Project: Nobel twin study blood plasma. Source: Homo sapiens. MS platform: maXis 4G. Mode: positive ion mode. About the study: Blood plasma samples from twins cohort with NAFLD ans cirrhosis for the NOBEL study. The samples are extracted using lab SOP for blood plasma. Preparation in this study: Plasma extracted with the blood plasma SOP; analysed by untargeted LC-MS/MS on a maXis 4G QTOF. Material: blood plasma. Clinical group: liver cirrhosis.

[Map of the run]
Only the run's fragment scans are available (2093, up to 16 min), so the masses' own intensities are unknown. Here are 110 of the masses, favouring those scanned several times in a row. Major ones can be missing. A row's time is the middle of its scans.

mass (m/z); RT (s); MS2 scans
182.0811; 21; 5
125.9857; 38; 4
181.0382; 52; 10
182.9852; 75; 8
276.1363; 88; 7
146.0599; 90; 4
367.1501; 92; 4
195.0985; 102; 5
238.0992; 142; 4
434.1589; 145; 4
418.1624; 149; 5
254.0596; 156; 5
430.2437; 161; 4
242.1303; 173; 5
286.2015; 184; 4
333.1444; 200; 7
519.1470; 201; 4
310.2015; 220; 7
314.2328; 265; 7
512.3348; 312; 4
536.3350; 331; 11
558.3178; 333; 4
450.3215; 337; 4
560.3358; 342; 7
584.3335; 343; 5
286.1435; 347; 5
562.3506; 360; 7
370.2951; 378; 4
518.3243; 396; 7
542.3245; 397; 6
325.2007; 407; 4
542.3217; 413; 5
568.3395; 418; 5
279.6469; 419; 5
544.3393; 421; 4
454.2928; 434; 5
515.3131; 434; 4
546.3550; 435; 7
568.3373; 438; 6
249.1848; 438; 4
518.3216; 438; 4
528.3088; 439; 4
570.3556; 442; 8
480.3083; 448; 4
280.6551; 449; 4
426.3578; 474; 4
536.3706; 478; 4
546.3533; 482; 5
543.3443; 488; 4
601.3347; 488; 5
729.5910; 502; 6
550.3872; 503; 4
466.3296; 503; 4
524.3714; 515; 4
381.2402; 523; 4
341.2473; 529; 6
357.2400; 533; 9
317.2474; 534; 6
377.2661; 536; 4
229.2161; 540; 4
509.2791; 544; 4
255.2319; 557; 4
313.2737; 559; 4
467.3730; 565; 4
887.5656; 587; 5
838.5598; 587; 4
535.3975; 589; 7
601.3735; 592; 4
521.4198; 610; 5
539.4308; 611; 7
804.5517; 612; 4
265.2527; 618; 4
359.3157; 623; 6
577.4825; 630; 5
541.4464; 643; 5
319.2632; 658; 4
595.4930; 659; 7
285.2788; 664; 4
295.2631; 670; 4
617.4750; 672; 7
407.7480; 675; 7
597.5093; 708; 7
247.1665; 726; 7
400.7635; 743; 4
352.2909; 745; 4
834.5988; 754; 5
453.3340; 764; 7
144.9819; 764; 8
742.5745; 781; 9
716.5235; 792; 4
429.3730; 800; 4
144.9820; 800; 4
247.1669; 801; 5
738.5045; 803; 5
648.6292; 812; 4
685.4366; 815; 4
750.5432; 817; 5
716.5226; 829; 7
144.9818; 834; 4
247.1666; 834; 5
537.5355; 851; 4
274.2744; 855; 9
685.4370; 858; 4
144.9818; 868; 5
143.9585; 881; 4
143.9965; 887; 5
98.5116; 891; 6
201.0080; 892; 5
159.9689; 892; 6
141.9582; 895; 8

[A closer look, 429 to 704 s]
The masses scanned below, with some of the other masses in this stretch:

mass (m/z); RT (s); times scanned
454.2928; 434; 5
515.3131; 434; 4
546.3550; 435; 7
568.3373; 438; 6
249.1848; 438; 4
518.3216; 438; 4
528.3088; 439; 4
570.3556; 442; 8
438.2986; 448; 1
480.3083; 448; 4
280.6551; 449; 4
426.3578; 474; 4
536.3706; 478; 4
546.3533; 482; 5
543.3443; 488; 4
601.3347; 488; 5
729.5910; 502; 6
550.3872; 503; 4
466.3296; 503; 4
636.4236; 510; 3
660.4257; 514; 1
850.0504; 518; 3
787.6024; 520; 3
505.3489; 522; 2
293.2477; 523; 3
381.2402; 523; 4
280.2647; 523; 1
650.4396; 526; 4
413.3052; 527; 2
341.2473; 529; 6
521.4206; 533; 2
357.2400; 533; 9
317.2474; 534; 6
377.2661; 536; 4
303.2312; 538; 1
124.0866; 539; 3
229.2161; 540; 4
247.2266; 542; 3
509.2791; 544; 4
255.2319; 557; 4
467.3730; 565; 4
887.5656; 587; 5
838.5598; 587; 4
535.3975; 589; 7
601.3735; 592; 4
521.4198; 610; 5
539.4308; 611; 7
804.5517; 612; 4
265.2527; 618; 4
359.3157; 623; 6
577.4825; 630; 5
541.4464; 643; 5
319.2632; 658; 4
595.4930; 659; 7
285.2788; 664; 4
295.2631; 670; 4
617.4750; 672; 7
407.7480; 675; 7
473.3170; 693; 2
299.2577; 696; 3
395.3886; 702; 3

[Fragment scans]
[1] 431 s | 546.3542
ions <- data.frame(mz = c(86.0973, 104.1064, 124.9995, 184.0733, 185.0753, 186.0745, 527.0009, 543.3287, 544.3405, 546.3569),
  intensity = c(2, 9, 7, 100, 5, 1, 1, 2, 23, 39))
Level 3: LPC 20:3 | C28H52NO7P | [M+H]+.
Peaks: 546.3569 precursor; 184.0733 C5H15NO4P+; 124.9995 C2H6O4P+; 104.1064 C5H14NO+

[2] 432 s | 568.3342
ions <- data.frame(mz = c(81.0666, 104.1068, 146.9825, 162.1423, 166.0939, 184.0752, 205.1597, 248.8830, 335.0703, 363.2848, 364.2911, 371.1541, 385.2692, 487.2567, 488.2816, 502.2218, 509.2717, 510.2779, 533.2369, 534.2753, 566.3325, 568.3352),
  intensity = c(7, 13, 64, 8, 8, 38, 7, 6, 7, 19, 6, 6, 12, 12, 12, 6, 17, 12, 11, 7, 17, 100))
Comes out with scan 1, and the two masses fit one molecule, C28H52NO7P, as [M+H]+ there and [M+Na]+ here. Going by this scan only: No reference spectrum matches. Formula: undetermined. Low-mass fragments fit 104.1068 C5H14NO+. Often a marker: 104.1068 (choline); isomers are possible.

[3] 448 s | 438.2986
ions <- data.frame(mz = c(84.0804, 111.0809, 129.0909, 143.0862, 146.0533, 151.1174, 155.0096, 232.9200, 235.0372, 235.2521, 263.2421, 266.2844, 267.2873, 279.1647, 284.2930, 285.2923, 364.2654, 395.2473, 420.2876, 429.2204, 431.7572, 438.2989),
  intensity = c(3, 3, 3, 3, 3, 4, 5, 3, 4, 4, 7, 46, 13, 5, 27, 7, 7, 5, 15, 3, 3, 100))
Composition C21H45NO6P+; not identified further.
Peaks: 438.2989 precursor; 420.2876 C21H43NO5P+ (loss of H2O); 266.2844 C18H36N+; 155.0096 C3H8O5P+; 143.0862 C11H11+; 129.0909 C7H13O2+; 111.0809 C7H11O+; 84.0804 C5H10N+

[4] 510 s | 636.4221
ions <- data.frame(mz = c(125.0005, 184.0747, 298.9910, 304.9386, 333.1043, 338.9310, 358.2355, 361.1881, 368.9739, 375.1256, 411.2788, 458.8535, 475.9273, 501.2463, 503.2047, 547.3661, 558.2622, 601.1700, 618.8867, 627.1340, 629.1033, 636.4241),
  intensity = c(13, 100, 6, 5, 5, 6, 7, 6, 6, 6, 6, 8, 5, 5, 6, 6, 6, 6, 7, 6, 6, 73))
Ion formula probably C32H63NO9P+.
Peaks: 636.4241 precursor; 358.2355 C15H37NO6P+; 184.0747 C12H10NO+; 125.0005 C2H6O4P+

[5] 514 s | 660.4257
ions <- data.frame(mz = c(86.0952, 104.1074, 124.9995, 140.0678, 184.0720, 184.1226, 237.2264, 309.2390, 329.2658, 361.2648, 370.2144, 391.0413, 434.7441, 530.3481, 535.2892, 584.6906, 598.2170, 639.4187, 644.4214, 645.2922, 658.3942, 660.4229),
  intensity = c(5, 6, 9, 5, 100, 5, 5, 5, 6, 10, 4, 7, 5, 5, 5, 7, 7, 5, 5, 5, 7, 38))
Ion formula probably C34H63NO9P+. A better scan would help confirm this.
Peaks: 660.4229 precursor; 530.3481 C31H48NO6+; 370.2144 C19H33NO4P+; 124.9995 C2H6O4P+; 104.1074 C5H14NO+

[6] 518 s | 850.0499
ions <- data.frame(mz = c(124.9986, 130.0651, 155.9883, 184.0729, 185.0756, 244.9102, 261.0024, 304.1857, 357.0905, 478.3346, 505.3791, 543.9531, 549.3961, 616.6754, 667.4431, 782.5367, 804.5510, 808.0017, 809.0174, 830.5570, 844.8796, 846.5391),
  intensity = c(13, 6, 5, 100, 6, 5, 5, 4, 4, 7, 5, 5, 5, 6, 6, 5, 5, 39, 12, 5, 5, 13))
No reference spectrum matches. Formula: undetermined. Neutral losses: C3H6 to 808.0017. Low-mass fragments fit 130.0651 C9H8N+.

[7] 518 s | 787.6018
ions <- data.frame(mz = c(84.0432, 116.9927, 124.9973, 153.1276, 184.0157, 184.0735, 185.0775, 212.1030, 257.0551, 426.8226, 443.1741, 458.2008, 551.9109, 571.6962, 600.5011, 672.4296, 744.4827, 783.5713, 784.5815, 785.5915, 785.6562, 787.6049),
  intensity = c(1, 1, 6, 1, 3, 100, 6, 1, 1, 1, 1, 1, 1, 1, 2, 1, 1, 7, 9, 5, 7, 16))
Ion formula probably C44H85NO8P+. The selected precursor is its M+1 isotope peak.

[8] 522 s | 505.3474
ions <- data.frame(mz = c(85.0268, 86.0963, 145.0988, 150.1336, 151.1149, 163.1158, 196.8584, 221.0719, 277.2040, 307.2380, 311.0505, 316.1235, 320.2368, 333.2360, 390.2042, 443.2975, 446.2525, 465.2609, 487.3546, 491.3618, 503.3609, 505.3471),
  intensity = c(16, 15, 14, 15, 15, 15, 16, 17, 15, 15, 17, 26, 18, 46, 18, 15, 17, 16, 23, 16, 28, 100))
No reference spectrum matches. Formula: undetermined. Low-mass fragments fit 86.0963 C5H12N+. Often a marker: 86.0963 (leucine or isoleucine immonium); isomers are possible.

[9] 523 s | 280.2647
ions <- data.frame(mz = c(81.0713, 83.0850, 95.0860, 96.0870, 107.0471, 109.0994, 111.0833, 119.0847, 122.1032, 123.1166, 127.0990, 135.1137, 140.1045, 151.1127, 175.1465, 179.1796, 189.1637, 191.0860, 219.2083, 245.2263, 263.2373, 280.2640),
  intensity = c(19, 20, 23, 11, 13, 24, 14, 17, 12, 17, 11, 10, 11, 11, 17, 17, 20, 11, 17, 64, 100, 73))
Tentatively the lipid FA 18:2 amide (C18H33NO, [M+H]+). A better scan would help confirm this.
Peaks: 280.2640 precursor; 263.2373 C18H31O+ (loss of NH3); 245.2263 C18H29+ (loss of H2O + NH3); 179.1796 C13H23+; 123.1166 C9H15+; 119.0847 C9H11+; 95.0860 C7H11+; 83.0850 C6H11+

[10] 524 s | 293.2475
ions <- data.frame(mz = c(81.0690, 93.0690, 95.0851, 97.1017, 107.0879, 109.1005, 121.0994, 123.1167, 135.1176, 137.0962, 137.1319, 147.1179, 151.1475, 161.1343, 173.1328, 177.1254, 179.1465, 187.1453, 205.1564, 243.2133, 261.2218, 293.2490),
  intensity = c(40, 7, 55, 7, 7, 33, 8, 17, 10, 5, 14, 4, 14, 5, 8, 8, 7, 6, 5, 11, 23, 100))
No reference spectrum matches. Formula: undetermined. Neutral losses: CH4O to 261.2218. Low-mass fragments fit 151.1475 C11H19+, 137.1319 C10H17+, 137.0962 C9H13O+, 123.1167 C9H15+, 109.1005 C8H13+, 95.0851 C7H11+.

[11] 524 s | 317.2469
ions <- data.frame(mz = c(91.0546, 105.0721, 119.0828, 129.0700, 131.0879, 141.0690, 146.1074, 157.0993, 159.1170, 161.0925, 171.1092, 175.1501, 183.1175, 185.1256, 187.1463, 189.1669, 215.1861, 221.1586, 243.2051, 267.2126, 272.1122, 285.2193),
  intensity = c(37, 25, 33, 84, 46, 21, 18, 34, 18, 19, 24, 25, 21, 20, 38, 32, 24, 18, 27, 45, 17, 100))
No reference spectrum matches. Formula: undetermined. Neutral losses: CH4O to 285.2193. Low-mass fragments fit 159.1170 C12H15+, 129.0700 C10H9+, 91.0546 C7H7+. Often a marker: 91.0546 (benzyl or tropylium); isomers are possible.

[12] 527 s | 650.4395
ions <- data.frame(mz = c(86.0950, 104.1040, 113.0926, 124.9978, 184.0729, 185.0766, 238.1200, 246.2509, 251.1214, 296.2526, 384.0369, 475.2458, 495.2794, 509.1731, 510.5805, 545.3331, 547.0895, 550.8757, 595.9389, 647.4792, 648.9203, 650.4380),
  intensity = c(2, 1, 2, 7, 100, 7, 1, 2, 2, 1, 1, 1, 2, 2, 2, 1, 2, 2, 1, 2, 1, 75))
Composition C33H65NO9P+; not identified further. A better scan would help confirm this.
Peaks: 650.4380 precursor; 184.0729 C5H15NO4P+

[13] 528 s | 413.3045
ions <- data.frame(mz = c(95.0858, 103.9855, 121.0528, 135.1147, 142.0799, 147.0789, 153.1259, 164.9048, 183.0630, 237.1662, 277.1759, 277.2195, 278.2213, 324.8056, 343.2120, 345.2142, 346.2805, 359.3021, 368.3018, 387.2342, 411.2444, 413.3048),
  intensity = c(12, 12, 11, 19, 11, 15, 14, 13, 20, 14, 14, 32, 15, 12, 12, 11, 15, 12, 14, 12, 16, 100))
Composition C27H41O3+; not identified further. A better scan would help confirm this. Much of the strong signal is not assigned to this ion.

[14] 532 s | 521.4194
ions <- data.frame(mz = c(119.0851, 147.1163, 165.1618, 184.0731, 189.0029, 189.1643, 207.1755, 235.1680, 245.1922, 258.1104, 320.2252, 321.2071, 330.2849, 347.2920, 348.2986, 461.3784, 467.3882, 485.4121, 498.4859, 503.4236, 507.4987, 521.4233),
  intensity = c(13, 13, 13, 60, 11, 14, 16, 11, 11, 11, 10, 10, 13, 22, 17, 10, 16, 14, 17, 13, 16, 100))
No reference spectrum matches. Formula: undetermined. Neutral losses: 3 H2O to 467.3882. Low-mass fragments fit 147.1163 C11H15+, 119.0851 C9H11+.

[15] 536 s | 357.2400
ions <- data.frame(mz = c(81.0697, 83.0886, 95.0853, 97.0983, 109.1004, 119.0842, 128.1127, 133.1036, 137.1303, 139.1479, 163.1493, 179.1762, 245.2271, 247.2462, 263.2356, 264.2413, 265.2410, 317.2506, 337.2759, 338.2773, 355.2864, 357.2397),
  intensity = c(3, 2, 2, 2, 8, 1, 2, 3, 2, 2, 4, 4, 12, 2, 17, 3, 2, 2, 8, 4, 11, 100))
[M+H]+ of C21H31F3O; a weak lead is Arachidonyl trifluoromethyl ketone, CCCCCC=CCC=CCC=CCC=CCCCC(=O)C(F)(F)F or something close to it. A better scan would help confirm this.
Peaks: 357.2397 precursor; 263.2356 C18H31O+ (loss of C3HF3); 245.2271 C15H30FO+; 163.1493 C9H20FO+; 139.1479 C10H19+; 109.1004 C8H13+; 95.0853 C7H11+; 81.0697 C6H9+

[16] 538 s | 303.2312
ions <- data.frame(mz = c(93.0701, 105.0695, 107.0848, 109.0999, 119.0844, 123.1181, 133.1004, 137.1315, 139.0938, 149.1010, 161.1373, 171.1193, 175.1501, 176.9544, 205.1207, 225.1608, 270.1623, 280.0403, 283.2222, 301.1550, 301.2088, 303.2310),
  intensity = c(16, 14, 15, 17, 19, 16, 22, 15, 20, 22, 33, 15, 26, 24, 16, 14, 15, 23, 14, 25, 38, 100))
Composition C20H31O2+; not identified further. Much of the strong signal is not assigned to this ion.

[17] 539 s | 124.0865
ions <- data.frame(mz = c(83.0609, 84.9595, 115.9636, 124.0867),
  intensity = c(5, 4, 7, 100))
Ion formula probably C6H10N3+. A better scan would help confirm this.

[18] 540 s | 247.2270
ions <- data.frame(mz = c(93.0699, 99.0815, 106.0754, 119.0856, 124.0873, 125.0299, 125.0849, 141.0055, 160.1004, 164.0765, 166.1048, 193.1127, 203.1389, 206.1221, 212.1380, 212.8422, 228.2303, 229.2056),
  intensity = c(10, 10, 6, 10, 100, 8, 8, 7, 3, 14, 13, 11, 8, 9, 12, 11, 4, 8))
Ion formula probably C14H31O3+. Another ion of the same compound would help confirm this.

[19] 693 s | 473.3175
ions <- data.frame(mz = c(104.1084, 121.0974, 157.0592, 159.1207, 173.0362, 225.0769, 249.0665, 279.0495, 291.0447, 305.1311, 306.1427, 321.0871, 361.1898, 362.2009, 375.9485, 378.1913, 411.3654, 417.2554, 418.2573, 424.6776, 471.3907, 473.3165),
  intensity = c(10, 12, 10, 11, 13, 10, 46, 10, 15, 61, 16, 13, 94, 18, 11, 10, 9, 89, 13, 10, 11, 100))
Composition C29H46O3P+; not identified further. A better scan would help confirm this.

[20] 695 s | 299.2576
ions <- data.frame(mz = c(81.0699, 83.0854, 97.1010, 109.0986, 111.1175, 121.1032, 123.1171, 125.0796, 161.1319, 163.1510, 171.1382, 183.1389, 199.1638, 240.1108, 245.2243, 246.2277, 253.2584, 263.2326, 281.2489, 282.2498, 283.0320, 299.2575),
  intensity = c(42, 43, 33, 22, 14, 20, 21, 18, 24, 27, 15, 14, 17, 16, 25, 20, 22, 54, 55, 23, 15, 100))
Composition C18H35O3+; not identified further.

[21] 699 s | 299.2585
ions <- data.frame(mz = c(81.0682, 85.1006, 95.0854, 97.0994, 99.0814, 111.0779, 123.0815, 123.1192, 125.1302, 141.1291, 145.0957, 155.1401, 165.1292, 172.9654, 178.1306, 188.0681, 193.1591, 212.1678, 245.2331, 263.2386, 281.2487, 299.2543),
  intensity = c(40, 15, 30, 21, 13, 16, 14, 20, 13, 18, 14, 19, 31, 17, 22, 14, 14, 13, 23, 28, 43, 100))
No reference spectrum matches. Formula: undetermined. Neutral losses: H2O to 281.2487. Low-mass fragments fit 95.0854 C7H11+, 85.1006 C6H13+.

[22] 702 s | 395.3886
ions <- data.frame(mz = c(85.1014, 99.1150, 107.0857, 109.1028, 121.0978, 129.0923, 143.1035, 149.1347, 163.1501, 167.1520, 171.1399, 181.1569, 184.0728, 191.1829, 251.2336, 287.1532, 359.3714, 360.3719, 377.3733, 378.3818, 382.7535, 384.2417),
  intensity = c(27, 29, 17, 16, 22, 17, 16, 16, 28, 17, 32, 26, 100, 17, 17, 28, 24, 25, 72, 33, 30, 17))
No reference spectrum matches. Formula: undetermined. Low-mass fragments fit 107.0857 C8H11+, 85.1014 C6H13+.

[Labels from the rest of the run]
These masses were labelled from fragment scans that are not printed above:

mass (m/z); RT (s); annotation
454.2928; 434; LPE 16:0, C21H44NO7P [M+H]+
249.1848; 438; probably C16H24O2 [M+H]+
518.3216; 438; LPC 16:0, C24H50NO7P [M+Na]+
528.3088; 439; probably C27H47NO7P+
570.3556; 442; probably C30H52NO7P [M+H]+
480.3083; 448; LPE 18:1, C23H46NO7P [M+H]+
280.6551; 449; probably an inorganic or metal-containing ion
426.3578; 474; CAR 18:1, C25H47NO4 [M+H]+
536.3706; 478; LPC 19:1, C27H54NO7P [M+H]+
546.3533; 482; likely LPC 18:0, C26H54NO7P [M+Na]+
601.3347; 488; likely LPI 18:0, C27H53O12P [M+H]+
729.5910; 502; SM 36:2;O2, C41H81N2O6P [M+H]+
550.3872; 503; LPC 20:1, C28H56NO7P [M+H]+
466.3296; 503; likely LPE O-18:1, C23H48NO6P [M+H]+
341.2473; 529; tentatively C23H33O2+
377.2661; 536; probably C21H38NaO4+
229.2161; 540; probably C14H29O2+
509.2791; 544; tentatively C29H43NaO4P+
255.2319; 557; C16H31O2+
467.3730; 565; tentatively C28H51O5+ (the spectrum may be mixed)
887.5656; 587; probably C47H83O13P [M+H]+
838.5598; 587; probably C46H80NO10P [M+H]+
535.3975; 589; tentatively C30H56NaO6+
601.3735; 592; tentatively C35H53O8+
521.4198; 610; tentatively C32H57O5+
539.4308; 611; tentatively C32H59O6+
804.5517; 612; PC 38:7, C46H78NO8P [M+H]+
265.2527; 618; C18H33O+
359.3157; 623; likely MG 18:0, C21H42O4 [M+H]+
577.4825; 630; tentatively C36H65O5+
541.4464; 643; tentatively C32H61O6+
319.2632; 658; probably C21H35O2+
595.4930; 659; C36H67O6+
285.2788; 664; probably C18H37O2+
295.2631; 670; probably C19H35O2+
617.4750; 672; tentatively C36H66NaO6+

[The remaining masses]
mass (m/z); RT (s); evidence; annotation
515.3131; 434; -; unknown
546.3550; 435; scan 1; LPC 20:3, C28H52NO7P [M+H]+
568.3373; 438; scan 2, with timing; probably [M+Na]+ of the molecule that gives 546.3550 (LPC 20:3)
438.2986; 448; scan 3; C21H45NO6P+
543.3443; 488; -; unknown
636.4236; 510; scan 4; tentatively C32H63NO9P+
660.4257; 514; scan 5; tentatively C34H63NO9P+
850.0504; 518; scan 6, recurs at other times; unknown (perhaps background, or a peak's tail)
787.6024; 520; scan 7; perhaps an isotope peak of C44H85NO8P+
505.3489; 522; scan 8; unknown
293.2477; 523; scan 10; unknown
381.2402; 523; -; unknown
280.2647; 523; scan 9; tentatively FA 18:2 amide, C18H33NO [M+H]+
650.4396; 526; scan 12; probably C33H65NO9P+
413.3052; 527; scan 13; probably C27H41O3+ (the spectrum may be mixed)
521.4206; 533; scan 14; unknown
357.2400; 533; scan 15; tentatively Arachidonyl trifluoromethyl ketone or an isomer, C21H31F3O [M+H]+
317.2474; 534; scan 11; unknown
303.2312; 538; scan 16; probably C20H31O2+ (the spectrum may be mixed)
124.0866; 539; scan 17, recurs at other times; tentatively C6H10N3+ (perhaps background, or a peak's tail)
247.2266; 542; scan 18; tentatively C14H31O3+
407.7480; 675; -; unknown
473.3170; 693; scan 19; probably C29H46O3P+
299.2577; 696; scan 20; probably C18H35O3+
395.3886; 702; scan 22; unknown

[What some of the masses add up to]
- At 435 s, 2 masses probably come from one molecule, LPC 20:3 (C28H52NO7P): 546.3550 [M+H]+ and 568.3373 [M+Na]+.